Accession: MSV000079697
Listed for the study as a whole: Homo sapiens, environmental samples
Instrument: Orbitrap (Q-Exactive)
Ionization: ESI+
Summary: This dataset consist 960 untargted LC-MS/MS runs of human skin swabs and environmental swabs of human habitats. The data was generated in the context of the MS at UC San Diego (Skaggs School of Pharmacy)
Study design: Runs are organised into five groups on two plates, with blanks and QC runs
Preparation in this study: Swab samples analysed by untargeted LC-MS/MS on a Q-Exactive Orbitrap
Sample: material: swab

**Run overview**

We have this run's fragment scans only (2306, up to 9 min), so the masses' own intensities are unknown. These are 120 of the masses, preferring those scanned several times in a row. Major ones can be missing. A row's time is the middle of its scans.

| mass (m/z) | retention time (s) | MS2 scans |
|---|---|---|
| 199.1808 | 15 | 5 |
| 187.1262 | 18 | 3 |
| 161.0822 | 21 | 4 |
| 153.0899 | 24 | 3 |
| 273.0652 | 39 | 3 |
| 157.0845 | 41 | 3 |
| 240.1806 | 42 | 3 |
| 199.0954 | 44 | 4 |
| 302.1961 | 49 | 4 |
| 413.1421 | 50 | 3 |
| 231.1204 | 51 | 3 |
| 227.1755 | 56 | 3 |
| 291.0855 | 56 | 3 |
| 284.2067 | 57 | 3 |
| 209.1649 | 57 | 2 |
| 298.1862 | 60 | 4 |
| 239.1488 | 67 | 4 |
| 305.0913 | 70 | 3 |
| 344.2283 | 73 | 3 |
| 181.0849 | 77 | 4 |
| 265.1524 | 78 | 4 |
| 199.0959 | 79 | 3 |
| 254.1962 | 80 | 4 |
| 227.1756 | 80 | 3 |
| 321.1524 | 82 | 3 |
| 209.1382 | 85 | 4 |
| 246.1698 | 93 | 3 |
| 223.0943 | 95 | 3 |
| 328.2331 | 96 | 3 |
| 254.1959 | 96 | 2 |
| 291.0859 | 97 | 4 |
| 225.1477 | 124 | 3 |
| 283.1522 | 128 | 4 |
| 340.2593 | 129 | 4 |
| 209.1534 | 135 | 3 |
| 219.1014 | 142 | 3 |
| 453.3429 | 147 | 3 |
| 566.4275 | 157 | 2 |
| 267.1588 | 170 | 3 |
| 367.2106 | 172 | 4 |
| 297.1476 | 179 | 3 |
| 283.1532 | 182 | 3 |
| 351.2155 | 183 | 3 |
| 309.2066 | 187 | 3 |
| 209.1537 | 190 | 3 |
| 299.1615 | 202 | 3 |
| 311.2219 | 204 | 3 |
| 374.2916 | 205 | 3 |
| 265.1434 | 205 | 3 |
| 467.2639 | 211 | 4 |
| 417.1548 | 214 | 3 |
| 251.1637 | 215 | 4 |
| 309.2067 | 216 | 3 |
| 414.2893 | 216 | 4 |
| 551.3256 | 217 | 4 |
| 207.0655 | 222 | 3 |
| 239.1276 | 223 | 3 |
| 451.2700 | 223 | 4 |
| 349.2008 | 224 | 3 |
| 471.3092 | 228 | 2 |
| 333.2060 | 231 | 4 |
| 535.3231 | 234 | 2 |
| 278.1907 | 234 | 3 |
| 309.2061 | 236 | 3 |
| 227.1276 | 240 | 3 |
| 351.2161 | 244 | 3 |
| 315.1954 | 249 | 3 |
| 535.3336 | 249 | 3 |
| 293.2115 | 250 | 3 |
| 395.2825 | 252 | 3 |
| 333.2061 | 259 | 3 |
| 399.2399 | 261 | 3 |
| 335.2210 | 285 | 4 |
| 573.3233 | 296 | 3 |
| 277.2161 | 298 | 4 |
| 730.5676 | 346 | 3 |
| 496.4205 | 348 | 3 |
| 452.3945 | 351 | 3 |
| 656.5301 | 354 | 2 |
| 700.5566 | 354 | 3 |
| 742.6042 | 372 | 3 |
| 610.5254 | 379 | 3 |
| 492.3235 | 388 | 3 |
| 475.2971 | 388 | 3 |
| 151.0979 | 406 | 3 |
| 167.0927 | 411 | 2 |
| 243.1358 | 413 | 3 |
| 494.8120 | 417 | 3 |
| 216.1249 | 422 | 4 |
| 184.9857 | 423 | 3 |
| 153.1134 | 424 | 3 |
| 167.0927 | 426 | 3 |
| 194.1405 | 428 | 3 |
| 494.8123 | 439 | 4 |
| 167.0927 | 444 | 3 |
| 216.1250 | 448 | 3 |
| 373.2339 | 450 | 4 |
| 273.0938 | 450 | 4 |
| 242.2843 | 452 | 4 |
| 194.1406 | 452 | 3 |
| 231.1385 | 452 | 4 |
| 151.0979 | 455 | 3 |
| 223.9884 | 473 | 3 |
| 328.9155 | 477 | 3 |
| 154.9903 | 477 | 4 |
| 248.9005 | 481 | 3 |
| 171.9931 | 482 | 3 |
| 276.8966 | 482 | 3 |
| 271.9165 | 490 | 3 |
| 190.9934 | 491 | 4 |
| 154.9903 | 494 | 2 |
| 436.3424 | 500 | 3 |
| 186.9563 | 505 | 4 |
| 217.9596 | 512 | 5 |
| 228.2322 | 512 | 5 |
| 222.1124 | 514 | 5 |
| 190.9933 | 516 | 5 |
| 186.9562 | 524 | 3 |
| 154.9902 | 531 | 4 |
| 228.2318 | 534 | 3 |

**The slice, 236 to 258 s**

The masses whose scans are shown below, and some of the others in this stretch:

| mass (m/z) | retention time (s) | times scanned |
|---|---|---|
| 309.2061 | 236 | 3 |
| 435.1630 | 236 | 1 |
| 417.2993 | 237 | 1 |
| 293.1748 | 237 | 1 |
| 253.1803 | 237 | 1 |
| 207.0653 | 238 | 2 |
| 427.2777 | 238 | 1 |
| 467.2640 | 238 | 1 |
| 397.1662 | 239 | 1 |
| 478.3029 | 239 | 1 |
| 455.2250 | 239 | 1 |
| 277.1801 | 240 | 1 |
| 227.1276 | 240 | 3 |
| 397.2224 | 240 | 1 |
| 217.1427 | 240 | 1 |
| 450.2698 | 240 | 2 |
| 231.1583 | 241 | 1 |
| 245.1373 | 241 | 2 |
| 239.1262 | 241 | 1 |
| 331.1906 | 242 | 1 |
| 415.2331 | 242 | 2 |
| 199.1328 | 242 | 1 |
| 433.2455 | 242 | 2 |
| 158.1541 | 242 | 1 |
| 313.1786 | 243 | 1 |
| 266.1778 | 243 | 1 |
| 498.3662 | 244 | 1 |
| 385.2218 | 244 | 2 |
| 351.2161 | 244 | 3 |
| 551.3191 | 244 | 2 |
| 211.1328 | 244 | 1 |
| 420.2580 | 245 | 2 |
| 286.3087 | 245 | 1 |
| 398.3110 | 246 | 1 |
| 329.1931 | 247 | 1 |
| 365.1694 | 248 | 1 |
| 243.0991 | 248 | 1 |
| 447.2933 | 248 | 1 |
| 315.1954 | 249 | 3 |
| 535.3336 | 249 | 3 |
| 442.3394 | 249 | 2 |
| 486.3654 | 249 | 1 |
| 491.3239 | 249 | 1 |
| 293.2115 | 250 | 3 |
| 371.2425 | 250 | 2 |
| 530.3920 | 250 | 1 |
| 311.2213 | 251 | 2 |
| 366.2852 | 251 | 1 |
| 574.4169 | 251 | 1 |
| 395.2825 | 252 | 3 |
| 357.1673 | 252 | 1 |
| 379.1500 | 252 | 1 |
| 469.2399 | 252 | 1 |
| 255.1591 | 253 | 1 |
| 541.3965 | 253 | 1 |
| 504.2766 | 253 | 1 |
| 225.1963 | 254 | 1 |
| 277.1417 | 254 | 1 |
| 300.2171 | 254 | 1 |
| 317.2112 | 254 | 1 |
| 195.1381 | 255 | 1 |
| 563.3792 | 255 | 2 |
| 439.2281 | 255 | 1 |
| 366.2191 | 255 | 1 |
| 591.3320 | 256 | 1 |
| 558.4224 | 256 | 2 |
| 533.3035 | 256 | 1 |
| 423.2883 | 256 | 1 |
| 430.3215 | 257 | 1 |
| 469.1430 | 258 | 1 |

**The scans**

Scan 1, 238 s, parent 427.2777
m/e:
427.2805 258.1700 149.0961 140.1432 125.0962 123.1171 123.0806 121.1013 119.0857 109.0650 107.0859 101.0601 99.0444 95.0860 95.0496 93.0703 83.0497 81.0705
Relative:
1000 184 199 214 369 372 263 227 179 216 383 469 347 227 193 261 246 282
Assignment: Low-mass fragments fit 140.1432 C9H18N+, 123.1171 C9H15+, 121.1013 C9H13+, 119.0857 C9H11+, 109.0650 C7H9O+, 107.0859 C8H11+, 101.0601 C5H9O2+, 99.0444 C5H7O2+, 95.0860 C7H11+, 95.0496 C6H7O+, 93.0703 C7H9+, 83.0497 C5H7O+, 81.0705 C6H9+. No confident formula. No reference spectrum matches.

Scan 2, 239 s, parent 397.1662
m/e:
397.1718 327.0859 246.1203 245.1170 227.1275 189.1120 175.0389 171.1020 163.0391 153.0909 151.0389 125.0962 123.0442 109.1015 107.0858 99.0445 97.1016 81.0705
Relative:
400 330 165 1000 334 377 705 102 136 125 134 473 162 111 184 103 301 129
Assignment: Best ion formula, uncertain: C23H25O6+.
Annotated peaks:
- m/z 327.0859 C18H15O6+
- m/z 245.1170 C15H17O3+
- m/z 227.1275 C12H19O4+
- m/z 189.1120 C9H17O4+
- m/z 175.0389 C10H7O3+
- m/z 171.1020 C9H15O3+
- m/z 163.0391 C9H7O3+
- m/z 153.0909 C9H13O2+
- m/z 151.0389 C8H7O3+
- m/z 125.0962 C8H13O+
- m/z 123.0442 C7H7O2+
- m/z 109.1015 C8H13+
- m/z 107.0858 C8H11+
- m/z 99.0445 C5H7O2+
- m/z 97.1016 C7H13+
- m/z 81.0705 C6H9+

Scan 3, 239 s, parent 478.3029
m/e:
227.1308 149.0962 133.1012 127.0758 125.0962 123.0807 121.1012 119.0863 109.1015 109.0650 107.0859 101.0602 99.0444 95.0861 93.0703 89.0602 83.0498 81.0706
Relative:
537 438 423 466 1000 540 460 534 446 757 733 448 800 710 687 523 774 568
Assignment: Best ion formula, uncertain: C23H44NO9+.
Annotated peaks:
- m/z 227.1308 C15H17NO+•
- m/z 149.0962 C10H13O+
- m/z 127.0758 C7H11O2+
- m/z 125.0962 C8H13O+
- m/z 123.0807 C8H11O+
- m/z 121.1012 C9H13+
- m/z 119.0863 C9H11+
- m/z 109.1015 C8H13+
- m/z 109.0650 C7H9O+
- m/z 107.0859 C8H11+
- m/z 101.0602 C5H9O2+
- m/z 99.0444 C5H7O2+
- m/z 95.0861 C7H11+
- m/z 93.0703 C7H9+
- m/z 89.0602 C4H9O2+
- m/z 83.0498 C5H7O+
- m/z 81.0706 C6H9+

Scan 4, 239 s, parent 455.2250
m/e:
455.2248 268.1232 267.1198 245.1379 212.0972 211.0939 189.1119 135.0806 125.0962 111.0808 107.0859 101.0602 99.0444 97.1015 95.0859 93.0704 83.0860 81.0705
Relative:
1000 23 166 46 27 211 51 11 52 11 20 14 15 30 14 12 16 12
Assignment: Best ion formula, uncertain: C21H36NaO9+.
Annotated peaks:
- m/z 455.2248 C21H36NaO9+ (precursor)
- m/z 267.1198 C12H20NaO5+
- m/z 245.1379 C12H21O5+
- m/z 211.0939 C9H16NaO4+
- m/z 189.1119 C9H17O4+
- m/z 135.0806 C9H11O+
- m/z 125.0962 C8H13O+
- m/z 111.0808 C7H11O+
- m/z 107.0859 C8H11+
- m/z 101.0602 C5H9O2+
- m/z 99.0444 C5H7O2+
- m/z 97.1015 C7H13+
- m/z 95.0859 C7H11+
- m/z 93.0704 C7H9+
- m/z 83.0860 C6H11+
- m/z 81.0705 C6H9+

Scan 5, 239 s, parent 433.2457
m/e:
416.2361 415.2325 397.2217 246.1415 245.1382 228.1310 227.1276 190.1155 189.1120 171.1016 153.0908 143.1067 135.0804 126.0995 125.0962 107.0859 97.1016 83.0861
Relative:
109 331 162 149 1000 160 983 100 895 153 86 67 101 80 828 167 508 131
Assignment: Best ion formula, uncertain: C21H37O9+.
Annotated peaks:
- m/z 415.2325 C21H35O8+
- m/z 397.2217 C21H33O7+
- m/z 245.1382 C12H21O5+
- m/z 227.1276 C12H19O4+
- m/z 189.1120 C9H17O4+
- m/z 171.1016 C9H15O3+
- m/z 153.0908 C9H13O2+
- m/z 143.1067 C8H15O2+
- m/z 135.0804 C9H11O+
- m/z 125.0962 C8H13O+
- m/z 107.0859 C8H11+
- m/z 97.1016 C7H13+
- m/z 83.0861 C6H11+

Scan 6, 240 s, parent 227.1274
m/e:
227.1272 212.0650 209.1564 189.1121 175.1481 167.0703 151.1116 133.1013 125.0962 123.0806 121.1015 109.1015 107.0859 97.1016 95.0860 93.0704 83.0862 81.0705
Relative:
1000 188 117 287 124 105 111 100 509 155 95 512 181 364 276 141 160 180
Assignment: The ion is C12H19O4+. May be an in-source fragment.
Annotated peaks:
- m/z 227.1272 C12H19O4+ (precursor)
- m/z 189.1121 C9H17O4+
- m/z 167.0703 C9H11O3+
- m/z 151.1116 C10H15O+
- m/z 125.0962 C8H13O+
- m/z 123.0806 C8H11O+
- m/z 121.1015 C9H13+
- m/z 109.1015 C8H13+
- m/z 107.0859 C8H11+
- m/z 97.1016 C7H13+
- m/z 95.0860 C7H11+
- m/z 93.0704 C7H9+
- m/z 83.0862 C6H11+
- m/z 81.0705 C6H9+

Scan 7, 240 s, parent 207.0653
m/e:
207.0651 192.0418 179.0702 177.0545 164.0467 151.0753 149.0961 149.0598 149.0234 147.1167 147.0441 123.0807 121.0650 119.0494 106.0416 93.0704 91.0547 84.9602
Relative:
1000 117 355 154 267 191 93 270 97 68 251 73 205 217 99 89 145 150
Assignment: The ion is C11H11O4+.
Annotated peaks:
- m/z 207.0651 C11H11O4+ (precursor)
- m/z 192.0418 C10H8O4+•
- m/z 179.0702 C10H11O3+
- m/z 177.0545 C10H9O3+
- m/z 164.0467 C9H8O3+•
- m/z 151.0753 C9H11O2+
- m/z 149.0598 C9H9O2+
- m/z 149.0234 C8H5O3+
- m/z 147.0441 C9H7O2+
- m/z 123.0807 C8H11O+
- m/z 121.0650 C8H9O+
- m/z 119.0494 C8H7O+
- m/z 106.0416 C7H6O+•
- m/z 93.0704 C7H9+
- m/z 91.0547 C7H7+

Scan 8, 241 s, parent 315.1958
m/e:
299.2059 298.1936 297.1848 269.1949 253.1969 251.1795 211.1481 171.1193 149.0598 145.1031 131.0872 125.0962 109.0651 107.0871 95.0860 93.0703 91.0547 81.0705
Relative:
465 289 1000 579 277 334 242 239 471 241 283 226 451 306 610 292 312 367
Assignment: The ion is C20H27O3+.
Annotated peaks:
- m/z 298.1936 C20H26O2+•
- m/z 297.1848 C20H25O2+
- m/z 251.1795 C19H23+
- m/z 211.1481 C16H19+
- m/z 149.0598 C9H9O2+
- m/z 125.0962 C8H13O+
- m/z 109.0651 C7H9O+
- m/z 95.0860 C7H11+
- m/z 93.0703 C7H9+
- m/z 91.0547 C7H7+
- m/z 81.0705 C6H9+

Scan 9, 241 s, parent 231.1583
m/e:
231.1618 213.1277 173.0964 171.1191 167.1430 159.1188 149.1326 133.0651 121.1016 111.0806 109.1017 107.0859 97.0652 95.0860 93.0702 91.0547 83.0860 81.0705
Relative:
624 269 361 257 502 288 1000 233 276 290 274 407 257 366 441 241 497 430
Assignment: Mass differences fit CH2O2 + H2O to 167.1430. Candidate ion formulas, none certain: C12H23O4+, score 0.58. If right, neutral C12H22O4, [M+H]+. Assuming C12H23O4+: assigned product ions: 167.1430 C11H19O+, 149.1326 C11H17+, 133.0651 C9H9O+, 121.1016 C9H13+, 111.0806 C7H11O+, 109.1017 C8H13+, 107.0859 C8H11+, 97.0652 C6H9O+, 95.0860 C7H11+, 93.0702 C7H9+, 91.0547 C7H7+, 83.0860 C6H11+, 81.0705 C6H9+. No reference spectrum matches.

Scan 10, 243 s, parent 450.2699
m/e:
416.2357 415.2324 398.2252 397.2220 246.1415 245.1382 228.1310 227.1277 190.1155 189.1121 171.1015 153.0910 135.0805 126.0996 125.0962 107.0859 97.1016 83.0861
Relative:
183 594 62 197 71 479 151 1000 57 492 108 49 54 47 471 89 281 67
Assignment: Best ion formula, uncertain: C21H40NO9+.
Annotated peaks:
- m/z 415.2324 C21H35O8+
- m/z 397.2220 C21H33O7+
- m/z 245.1382 C12H21O5+
- m/z 227.1277 C12H19O4+
- m/z 189.1121 C9H17O4+
- m/z 171.1015 C9H15O3+
- m/z 153.0910 C9H13O2+
- m/z 135.0805 C9H11O+
- m/z 125.0962 C8H13O+
- m/z 107.0859 C8H11+
- m/z 97.1016 C7H13+
- m/z 83.0861 C6H11+

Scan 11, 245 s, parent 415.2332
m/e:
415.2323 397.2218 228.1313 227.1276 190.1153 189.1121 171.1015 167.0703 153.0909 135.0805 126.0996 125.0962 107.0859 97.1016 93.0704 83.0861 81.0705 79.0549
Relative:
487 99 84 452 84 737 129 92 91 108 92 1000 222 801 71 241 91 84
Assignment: The ion is C21H35O8+.
Annotated peaks:
- m/z 415.2323 C21H35O8+ (precursor)
- m/z 397.2218 C21H33O7+
- m/z 227.1276 C12H19O4+
- m/z 189.1121 C9H17O4+
- m/z 171.1015 C9H15O3+
- m/z 167.0703 C9H11O3+
- m/z 153.0909 C9H13O2+
- m/z 135.0805 C9H11O+
- m/z 125.0962 C8H13O+
- m/z 107.0859 C8H11+
- m/z 97.1016 C7H13+
- m/z 93.0704 C7H9+
- m/z 83.0861 C6H11+
- m/z 81.0705 C6H9+
- m/z 79.0549 C6H7+

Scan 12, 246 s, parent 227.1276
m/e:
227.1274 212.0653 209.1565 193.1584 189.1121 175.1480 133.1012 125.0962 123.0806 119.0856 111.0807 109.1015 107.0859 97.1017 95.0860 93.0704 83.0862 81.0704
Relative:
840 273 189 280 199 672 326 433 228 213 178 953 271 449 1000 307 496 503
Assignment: The ion is C12H19O4+. May be an in-source fragment.
Annotated peaks:
- m/z 227.1274 C12H19O4+ (precursor)
- m/z 189.1121 C9H17O4+
- m/z 125.0962 C8H13O+
- m/z 123.0806 C8H11O+
- m/z 119.0856 C9H11+
- m/z 111.0807 C7H11O+
- m/z 109.1015 C8H13+
- m/z 107.0859 C8H11+
- m/z 97.1017 C7H13+
- m/z 95.0860 C7H11+
- m/z 93.0704 C7H9+
- m/z 83.0862 C6H11+
- m/z 81.0704 C6H9+

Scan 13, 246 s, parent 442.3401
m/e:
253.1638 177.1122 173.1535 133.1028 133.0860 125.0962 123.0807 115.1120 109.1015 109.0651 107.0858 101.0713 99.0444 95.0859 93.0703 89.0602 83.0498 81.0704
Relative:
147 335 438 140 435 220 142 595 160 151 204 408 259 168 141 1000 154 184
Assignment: C21H48NO8+; most likely C21H44O8 as [M+NH4]+. No structure assigned. Class: Organooxygen compounds.
Chance of each structure for C21H44O8 [M+NH4]+:
- CCCCOCC(C)OCC(C)OCC(C)OCCOCCOCCOCCO (in silico) 15%
- not listed 85%
Annotated peaks:
- m/z 253.1638 C11H25O6+
- m/z 177.1122 C8H17O4+
- m/z 173.1535 C10H21O2+
- m/z 125.0962 C8H13O+
- m/z 123.0807 C8H11O+
- m/z 115.1120 C7H15O+
- m/z 109.1015 C8H13+
- m/z 109.0651 C7H9O+
- m/z 107.0858 C8H11+
- m/z 99.0444 C5H7O2+
- m/z 95.0859 C7H11+
- m/z 93.0703 C7H9+
- m/z 89.0602 C4H9O2+
- m/z 83.0498 C5H7O+
- m/z 81.0704 C6H9+

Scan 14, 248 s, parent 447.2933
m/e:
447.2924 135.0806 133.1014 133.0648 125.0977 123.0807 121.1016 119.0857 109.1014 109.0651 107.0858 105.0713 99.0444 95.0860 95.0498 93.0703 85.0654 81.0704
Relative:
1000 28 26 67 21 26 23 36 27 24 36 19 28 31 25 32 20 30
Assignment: Appears at about the same time as scan 13, and together they fit one molecule, C21H44O8, as [M+NH4]+ there and [M+Na]+ here. So this ion is probably C21H44NaO8+.
Annotated peaks:
- m/z 447.2924 C21H44NaO8+ (precursor)
- m/z 135.0806 C9H11O+
- m/z 133.0648 C9H9O+
- m/z 123.0807 C8H11O+
- m/z 121.1016 C9H13+
- m/z 119.0857 C9H11+
- m/z 109.1014 C8H13+
- m/z 109.0651 C7H9O+
- m/z 107.0858 C8H11+
- m/z 99.0444 C5H7O2+
- m/z 95.0860 C7H11+
- m/z 95.0498 C6H7O+
- m/z 93.0703 C7H9+
- m/z 85.0654 C5H9O+
- m/z 81.0704 C6H9+

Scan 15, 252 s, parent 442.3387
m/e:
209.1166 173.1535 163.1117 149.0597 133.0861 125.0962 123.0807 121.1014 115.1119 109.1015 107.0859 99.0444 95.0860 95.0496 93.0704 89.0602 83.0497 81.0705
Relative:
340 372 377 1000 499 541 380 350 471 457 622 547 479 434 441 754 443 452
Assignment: The ion is C21H48NO8+. Class: Organooxygen compounds. A better scan would help confirm this.
Annotated peaks:
- m/z 209.1166 C12H17O3+
- m/z 173.1535 C10H21O2+
- m/z 163.1117 C11H15O+
- m/z 149.0597 C9H9O2+
- m/z 125.0962 C8H13O+
- m/z 123.0807 C8H11O+
- m/z 121.1014 C9H13+
- m/z 115.1119 C7H15O+
- m/z 109.1015 C8H13+
- m/z 107.0859 C8H11+
- m/z 99.0444 C5H7O2+
- m/z 95.0860 C7H11+
- m/z 95.0496 C6H7O+
- m/z 93.0704 C7H9+
- m/z 89.0602 C4H9O2+
- m/z 83.0497 C5H7O+
- m/z 81.0705 C6H9+

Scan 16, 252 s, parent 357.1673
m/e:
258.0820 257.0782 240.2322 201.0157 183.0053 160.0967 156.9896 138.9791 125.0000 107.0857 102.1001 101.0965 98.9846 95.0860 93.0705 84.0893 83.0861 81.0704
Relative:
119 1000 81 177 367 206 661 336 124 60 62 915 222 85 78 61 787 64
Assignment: C14H30O8P+; most likely C14H29O8P as [M+H]+. No structure assigned.
Annotated peaks:
- m/z 257.0782 C8H18O7P+
- m/z 201.0157 C4H10O7P+
- m/z 183.0053 C4H8O6P+
- m/z 156.9896 C2H6O6P+
- m/z 138.9791 C2H4O5P+
- m/z 125.0000 C2H6O4P+
- m/z 107.0857 C8H11+
- m/z 101.0965 C6H13O+
- m/z 98.9846 H4O4P+
- m/z 95.0860 C7H11+
- m/z 93.0705 C7H9+
- m/z 83.0861 C6H11+
- m/z 81.0704 C6H9+

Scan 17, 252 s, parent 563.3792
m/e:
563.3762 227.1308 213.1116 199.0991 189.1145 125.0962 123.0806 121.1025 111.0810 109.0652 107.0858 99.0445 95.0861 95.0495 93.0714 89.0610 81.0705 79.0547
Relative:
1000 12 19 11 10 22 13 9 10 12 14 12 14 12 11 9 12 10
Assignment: Best ion formula, uncertain: C27H56NaO10+. This ion alone may not settle the call.

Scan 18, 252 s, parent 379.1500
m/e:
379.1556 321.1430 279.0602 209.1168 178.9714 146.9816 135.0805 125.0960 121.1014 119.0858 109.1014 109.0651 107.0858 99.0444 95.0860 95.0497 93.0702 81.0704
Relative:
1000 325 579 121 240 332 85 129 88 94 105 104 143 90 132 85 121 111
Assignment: Comes out with scan 16, and together they fit one molecule, C14H29O8P, as [M+H]+ there and [M+Na]+ here. Without that clue: Low-mass fragments fit 121.1014 C9H13+, 119.0858 C9H11+, 109.1014 C8H13+, 109.0651 C7H9O+, 107.0858 C8H11+, 99.0444 C5H7O2+, 95.0860 C7H11+, 95.0497 C6H7O+, 93.0702 C7H9+, 81.0704 C6H9+. No confident formula. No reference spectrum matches.

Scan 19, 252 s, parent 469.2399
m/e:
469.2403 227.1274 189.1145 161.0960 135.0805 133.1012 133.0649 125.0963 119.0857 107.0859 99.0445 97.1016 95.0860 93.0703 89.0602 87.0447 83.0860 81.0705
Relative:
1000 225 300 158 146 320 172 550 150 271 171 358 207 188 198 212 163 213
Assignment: C22H38NaO9+; most likely C22H38O9 as [M+Na]+. No structure assigned. A better scan would help confirm this.
Annotated peaks:
- m/z 469.2403 C22H38NaO9+ (precursor)
- m/z 227.1274 C12H19O4+
- m/z 161.0960 C11H13O+
- m/z 135.0805 C9H11O+
- m/z 133.0649 C9H9O+
- m/z 125.0963 C8H13O+
- m/z 119.0857 C9H11+
- m/z 107.0859 C8H11+
- m/z 99.0445 C5H7O2+
- m/z 97.1016 C7H13+
- m/z 95.0860 C7H11+
- m/z 93.0703 C7H9+
- m/z 89.0602 C4H9O2+
- m/z 87.0447 C4H7O2+
- m/z 83.0860 C6H11+
- m/z 81.0705 C6H9+

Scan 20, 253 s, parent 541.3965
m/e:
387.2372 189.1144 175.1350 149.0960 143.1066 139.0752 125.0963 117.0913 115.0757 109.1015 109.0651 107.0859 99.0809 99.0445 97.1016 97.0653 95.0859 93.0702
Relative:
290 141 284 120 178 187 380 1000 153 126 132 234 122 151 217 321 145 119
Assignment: [M+H]+ of C27H56O10; best candidate, uncertain: PPG (9), CC(O)COC(C)COC(C)COC(C)COC(C)COC(C)COC(C)COC(C)COC(C)CO. A better scan would help confirm this.
Chance of each structure for C27H56O10 [M+H]+:
- PPG (9), CC(O)COC(C)COC(C)COC(C)COC(C)COC(C)COC(C)COC(C)COC(C)CO 57%
- not listed 43%
Annotated peaks:
- m/z 149.0960 C10H13O+
- m/z 143.1066 C8H15O2+
- m/z 139.0752 C8H11O2+
- m/z 125.0963 C8H13O+
- m/z 117.0913 C6H13O2+
- m/z 115.0757 C6H11O2+
- m/z 109.1015 C8H13+
- m/z 109.0651 C7H9O+
- m/z 107.0859 C8H11+
- m/z 99.0809 C6H11O+
- m/z 99.0445 C5H7O2+
- m/z 97.1016 C7H13+
- m/z 97.0653 C6H9O+
- m/z 95.0859 C7H11+
- m/z 93.0702 C7H9+

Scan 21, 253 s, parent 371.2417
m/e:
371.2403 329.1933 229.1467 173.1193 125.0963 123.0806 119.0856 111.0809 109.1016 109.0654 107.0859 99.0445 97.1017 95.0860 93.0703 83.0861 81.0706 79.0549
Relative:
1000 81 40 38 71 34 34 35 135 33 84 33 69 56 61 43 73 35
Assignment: Low-mass fragments fit 125.0963 C8H13O+, 123.0806 C8H11O+, 119.0856 C9H11+, 111.0809 C7H11O+, 109.1016 C8H13+, 109.0654 C7H9O+, 107.0859 C8H11+, 99.0445 C5H7O2+, 97.1017 C7H13+, 95.0860 C7H11+, 93.0703 C7H9+, 83.0861 C6H11+, 81.0706 C6H9+, 79.0549 C6H7+. No confident formula. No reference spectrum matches.

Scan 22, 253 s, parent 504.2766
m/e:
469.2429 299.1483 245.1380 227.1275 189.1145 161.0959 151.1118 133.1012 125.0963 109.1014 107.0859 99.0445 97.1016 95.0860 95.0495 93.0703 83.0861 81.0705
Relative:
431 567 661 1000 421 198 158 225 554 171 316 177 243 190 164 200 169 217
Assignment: Candidate ion formulas, none certain: C28H42NO5S+, score 0.63. Assuming C28H42NO5S+: fragment formulas: 469.2429 C28H37O4S+, 299.1483 C19H23OS+, 245.1380 C12H21O5+, 227.1275 C12H19O4+, 161.0959 C11H13O+, 151.1118 C10H15O+, 125.0963 C8H13O+, 109.1014 C8H13+, 107.0859 C8H11+, 99.0445 C5H7O2+, 97.1016 C7H13+, 95.0860 C7H11+, 95.0495 C6H7O+, 93.0703 C7H9+, 83.0861 C6H11+, 81.0705 C6H9+. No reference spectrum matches.

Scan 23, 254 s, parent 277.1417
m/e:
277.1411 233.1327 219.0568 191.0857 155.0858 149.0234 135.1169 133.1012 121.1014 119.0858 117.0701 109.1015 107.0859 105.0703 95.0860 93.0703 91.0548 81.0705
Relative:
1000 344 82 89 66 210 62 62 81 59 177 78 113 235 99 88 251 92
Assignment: Low-mass fragments fit 135.1169 C10H15+, 121.1014 C9H13+, 119.0858 C9H11+, 117.0701 C9H9+, 109.1015 C8H13+, 107.0859 C8H11+, 105.0703 C8H9+, 95.0860 C7H11+, 93.0703 C7H9+, 91.0548 C7H7+, 81.0705 C6H9+. Often a marker: 91.0548 (benzyl or tropylium); isomers are possible. No confident formula. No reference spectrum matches.

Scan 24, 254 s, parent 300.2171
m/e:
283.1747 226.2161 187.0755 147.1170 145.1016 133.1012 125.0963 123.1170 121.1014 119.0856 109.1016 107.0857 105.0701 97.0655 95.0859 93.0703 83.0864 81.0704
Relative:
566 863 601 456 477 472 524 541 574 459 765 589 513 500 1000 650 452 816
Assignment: Best ion formula, uncertain: C16H30NO4+.

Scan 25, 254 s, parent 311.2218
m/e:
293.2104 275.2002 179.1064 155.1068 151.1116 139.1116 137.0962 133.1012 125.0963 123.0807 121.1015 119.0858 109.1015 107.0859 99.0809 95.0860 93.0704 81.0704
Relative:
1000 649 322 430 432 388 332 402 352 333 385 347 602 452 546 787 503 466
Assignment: The ion is C18H31O4+.
Annotated peaks:
- m/z 293.2104 C18H29O3+
- m/z 275.2002 C18H27O2+
- m/z 179.1064 C11H15O2+
- m/z 155.1068 C9H15O2+
- m/z 151.1116 C10H15O+
- m/z 139.1116 C9H15O+
- m/z 137.0962 C9H13O+
- m/z 125.0963 C8H13O+
- m/z 123.0807 C8H11O+
- m/z 121.1015 C9H13+
- m/z 119.0858 C9H11+
- m/z 109.1015 C8H13+
- m/z 107.0859 C8H11+
- m/z 99.0809 C6H11O+
- m/z 95.0860 C7H11+
- m/z 93.0704 C7H9+
- m/z 81.0704 C6H9+

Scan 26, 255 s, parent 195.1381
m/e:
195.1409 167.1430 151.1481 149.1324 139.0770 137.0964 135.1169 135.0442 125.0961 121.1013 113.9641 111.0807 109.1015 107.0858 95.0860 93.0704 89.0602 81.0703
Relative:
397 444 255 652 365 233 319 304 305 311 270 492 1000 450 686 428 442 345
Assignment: C12H19O2+; most likely C12H18O2 as [M+H]+. No structure assigned.
Annotated peaks:
- m/z 167.1430 C11H19O+
- m/z 151.1481 C11H19+
- m/z 149.1324 C11H17+
- m/z 137.0964 C9H13O+
- m/z 135.1169 C10H15+
- m/z 125.0961 C8H13O+
- m/z 121.1013 C9H13+
- m/z 111.0807 C7H11O+
- m/z 109.1015 C8H13+
- m/z 107.0858 C8H11+
- m/z 95.0860 C7H11+
- m/z 93.0704 C7H9+
- m/z 81.0703 C6H9+

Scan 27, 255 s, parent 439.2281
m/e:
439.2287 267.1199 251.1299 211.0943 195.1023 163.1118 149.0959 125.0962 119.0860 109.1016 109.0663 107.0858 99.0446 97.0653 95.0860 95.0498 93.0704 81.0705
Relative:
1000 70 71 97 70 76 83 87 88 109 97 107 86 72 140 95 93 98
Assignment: C21H36NaO8+; most likely C21H36O8 as [M+Na]+. No structure assigned. A better scan would help confirm this.
Annotated peaks:
- m/z 439.2287 C21H36NaO8+ (precursor)
- m/z 267.1199 C12H20NaO5+
- m/z 211.0943 C9H16NaO4+
- m/z 195.1023 C11H15O3+
- m/z 163.1118 C11H15O+
- m/z 149.0959 C10H13O+
- m/z 125.0962 C8H13O+
- m/z 119.0860 C9H11+
- m/z 109.1016 C8H13+
- m/z 107.0858 C8H11+
- m/z 99.0446 C5H7O2+
- m/z 97.0653 C6H9O+
- m/z 95.0860 C7H11+
- m/z 95.0498 C6H7O+
- m/z 93.0704 C7H9+
- m/z 81.0705 C6H9+

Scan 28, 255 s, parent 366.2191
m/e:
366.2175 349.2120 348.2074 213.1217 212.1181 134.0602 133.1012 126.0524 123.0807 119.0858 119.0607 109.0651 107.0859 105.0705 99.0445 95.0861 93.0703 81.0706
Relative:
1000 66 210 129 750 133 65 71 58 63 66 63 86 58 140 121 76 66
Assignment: Best ion formula, uncertain: C22H28N3O2+.
Annotated peaks:
- m/z 366.2175 C22H28N3O2+ (precursor)
- m/z 348.2074 C22H26N3O+
- m/z 212.1181 C13H14N3+
- m/z 134.0602 C8H8NO+
- m/z 123.0807 C8H11O+
- m/z 119.0858 C9H11+
- m/z 119.0607 C7H7N2+
- m/z 109.0651 C7H9O+
- m/z 107.0859 C8H11+
- m/z 105.0705 C8H9+
- m/z 99.0445 C5H7O2+
- m/z 95.0861 C7H11+
- m/z 93.0703 C7H9+
- m/z 81.0706 C6H9+

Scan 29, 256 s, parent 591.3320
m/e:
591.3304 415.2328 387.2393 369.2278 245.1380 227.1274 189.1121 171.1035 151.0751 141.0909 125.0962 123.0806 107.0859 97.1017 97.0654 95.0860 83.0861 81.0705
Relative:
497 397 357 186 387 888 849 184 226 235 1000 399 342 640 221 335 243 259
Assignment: Low-mass fragments fit 107.0859 C8H11+, 97.1017 C7H13+, 97.0654 C6H9O+, 95.0860 C7H11+, 83.0861 C6H11+, 81.0705 C6H9+. No confident formula. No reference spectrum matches.

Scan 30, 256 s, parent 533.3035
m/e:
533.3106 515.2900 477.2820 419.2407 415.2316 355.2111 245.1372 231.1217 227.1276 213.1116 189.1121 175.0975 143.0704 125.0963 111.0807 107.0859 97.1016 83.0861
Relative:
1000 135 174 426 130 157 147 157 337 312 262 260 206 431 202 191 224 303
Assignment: Low-mass fragments fit 111.0807 C7H11O+, 107.0859 C8H11+, 97.1016 C7H13+, 83.0861 C6H11+. Candidate ion formulas, none certain: C29H45N2O5S+, score 0.48; C25H45N2O10+, score 0.11. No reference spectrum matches.

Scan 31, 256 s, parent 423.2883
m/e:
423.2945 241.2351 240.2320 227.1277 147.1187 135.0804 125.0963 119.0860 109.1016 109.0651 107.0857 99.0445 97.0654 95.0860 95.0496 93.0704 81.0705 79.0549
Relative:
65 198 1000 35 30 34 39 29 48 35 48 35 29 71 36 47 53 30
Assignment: Low-mass fragments fit 95.0860 C7H11+, 81.0705 C6H9+. No confident formula. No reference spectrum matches.

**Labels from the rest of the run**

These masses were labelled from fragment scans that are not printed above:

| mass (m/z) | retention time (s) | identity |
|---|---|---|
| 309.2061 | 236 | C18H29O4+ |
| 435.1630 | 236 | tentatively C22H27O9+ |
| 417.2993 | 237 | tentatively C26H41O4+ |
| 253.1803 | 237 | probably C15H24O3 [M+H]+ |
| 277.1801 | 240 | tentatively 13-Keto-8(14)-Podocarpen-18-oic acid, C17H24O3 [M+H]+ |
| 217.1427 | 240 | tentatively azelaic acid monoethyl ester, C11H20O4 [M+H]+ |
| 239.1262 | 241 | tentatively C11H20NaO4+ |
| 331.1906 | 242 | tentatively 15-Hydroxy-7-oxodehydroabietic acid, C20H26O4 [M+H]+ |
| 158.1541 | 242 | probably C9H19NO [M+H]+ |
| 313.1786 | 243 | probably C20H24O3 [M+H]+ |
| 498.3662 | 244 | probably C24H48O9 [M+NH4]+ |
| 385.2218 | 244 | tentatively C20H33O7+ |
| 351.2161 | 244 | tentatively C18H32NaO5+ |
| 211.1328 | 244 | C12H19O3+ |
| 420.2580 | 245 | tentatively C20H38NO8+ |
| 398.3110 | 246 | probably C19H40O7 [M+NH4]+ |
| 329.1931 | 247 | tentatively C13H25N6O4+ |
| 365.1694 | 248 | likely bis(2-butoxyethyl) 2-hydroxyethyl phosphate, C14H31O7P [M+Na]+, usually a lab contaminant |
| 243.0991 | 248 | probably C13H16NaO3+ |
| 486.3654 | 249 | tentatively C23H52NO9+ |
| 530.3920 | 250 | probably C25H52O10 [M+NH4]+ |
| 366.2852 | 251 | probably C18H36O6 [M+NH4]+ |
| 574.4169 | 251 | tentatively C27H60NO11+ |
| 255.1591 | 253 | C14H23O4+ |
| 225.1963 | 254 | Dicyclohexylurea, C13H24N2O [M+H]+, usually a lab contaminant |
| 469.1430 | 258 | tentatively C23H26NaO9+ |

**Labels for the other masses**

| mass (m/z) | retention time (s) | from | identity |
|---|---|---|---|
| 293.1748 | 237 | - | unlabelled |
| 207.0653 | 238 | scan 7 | C11H11O4+ |
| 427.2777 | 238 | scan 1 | unlabelled |
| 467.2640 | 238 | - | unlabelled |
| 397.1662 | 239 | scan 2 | tentatively C23H25O6+ |
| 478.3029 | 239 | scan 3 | tentatively C23H44NO9+ |
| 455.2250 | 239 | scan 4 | tentatively C21H36NaO9+ |
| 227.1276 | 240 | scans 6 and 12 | C12H19O4+ |
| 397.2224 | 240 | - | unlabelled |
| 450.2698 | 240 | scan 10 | tentatively C21H40NO9+ |
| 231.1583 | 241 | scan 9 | unlabelled |
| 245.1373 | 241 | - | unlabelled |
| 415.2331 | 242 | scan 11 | C21H35O8+ |
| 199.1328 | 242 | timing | probably [M+H-H2O]+ of the molecule that gives 217.1427 (tentatively azelaic acid monoethyl ester) |
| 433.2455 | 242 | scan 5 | tentatively C21H37O9+ |
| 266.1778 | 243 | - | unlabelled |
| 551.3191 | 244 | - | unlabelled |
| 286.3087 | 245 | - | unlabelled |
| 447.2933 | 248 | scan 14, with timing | probably [M+Na]+ of the molecule that gives 442.3394 (C21H44O8) |
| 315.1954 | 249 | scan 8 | C20H27O3+ |
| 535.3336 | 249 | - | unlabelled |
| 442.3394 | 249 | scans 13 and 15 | probably C21H44O8 [M+NH4]+ |
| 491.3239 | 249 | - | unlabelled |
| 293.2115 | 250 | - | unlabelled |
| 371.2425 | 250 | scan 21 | unlabelled |
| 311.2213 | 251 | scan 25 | C18H31O4+ |
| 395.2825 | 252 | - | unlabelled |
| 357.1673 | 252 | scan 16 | probably C14H29O8P [M+H]+ |
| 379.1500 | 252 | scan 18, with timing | probably [M+Na]+ of the molecule that gives 357.1673 (C14H29O8P) |
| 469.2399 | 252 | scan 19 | probably C22H38O9 [M+Na]+ |
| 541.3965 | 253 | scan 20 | tentatively PPG (9), C27H56O10 [M+H]+, usually a lab contaminant |
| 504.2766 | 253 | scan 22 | unlabelled |
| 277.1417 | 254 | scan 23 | unlabelled |
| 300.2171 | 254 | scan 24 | tentatively C16H30NO4+ |
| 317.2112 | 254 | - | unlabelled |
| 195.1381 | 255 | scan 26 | probably C12H18O2 [M+H]+ |
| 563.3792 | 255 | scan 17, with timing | probably [M+Na]+ of the molecule that gives 541.3965 (tentatively PPG (9)), usually a lab contaminant |
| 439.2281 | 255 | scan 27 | probably C21H36O8 [M+Na]+ |
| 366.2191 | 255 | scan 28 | tentatively C22H28N3O2+ |
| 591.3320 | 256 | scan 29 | unlabelled |
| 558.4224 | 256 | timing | probably [M+NH4]+ of the molecule that gives 541.3965 (tentatively PPG (9)), usually a lab contaminant |
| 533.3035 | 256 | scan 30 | unlabelled |
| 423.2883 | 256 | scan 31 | unlabelled |
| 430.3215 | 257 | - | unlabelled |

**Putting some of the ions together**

- At 240 s, 2 masses probably come from one molecule, tentatively azelaic acid monoethyl ester (C11H20O4): 217.1427 [M+H]+ and 199.1328 [M+H-H2O]+.
- At 249 s, 2 masses probably come from one molecule, C21H44O8: 442.3394 [M+NH4]+ and 447.2933 [M+Na]+.
- At 252 s, 2 masses probably come from one molecule, C14H29O8P: 357.1673 [M+H]+ and 379.1500 [M+Na]+.
- At 253 s, 3 masses probably come from one molecule, tentatively PPG (9) (C27H56O10), usually a lab contaminant: 541.3965 [M+H]+, 563.3792 [M+Na]+ and 558.4224 [M+NH4]+.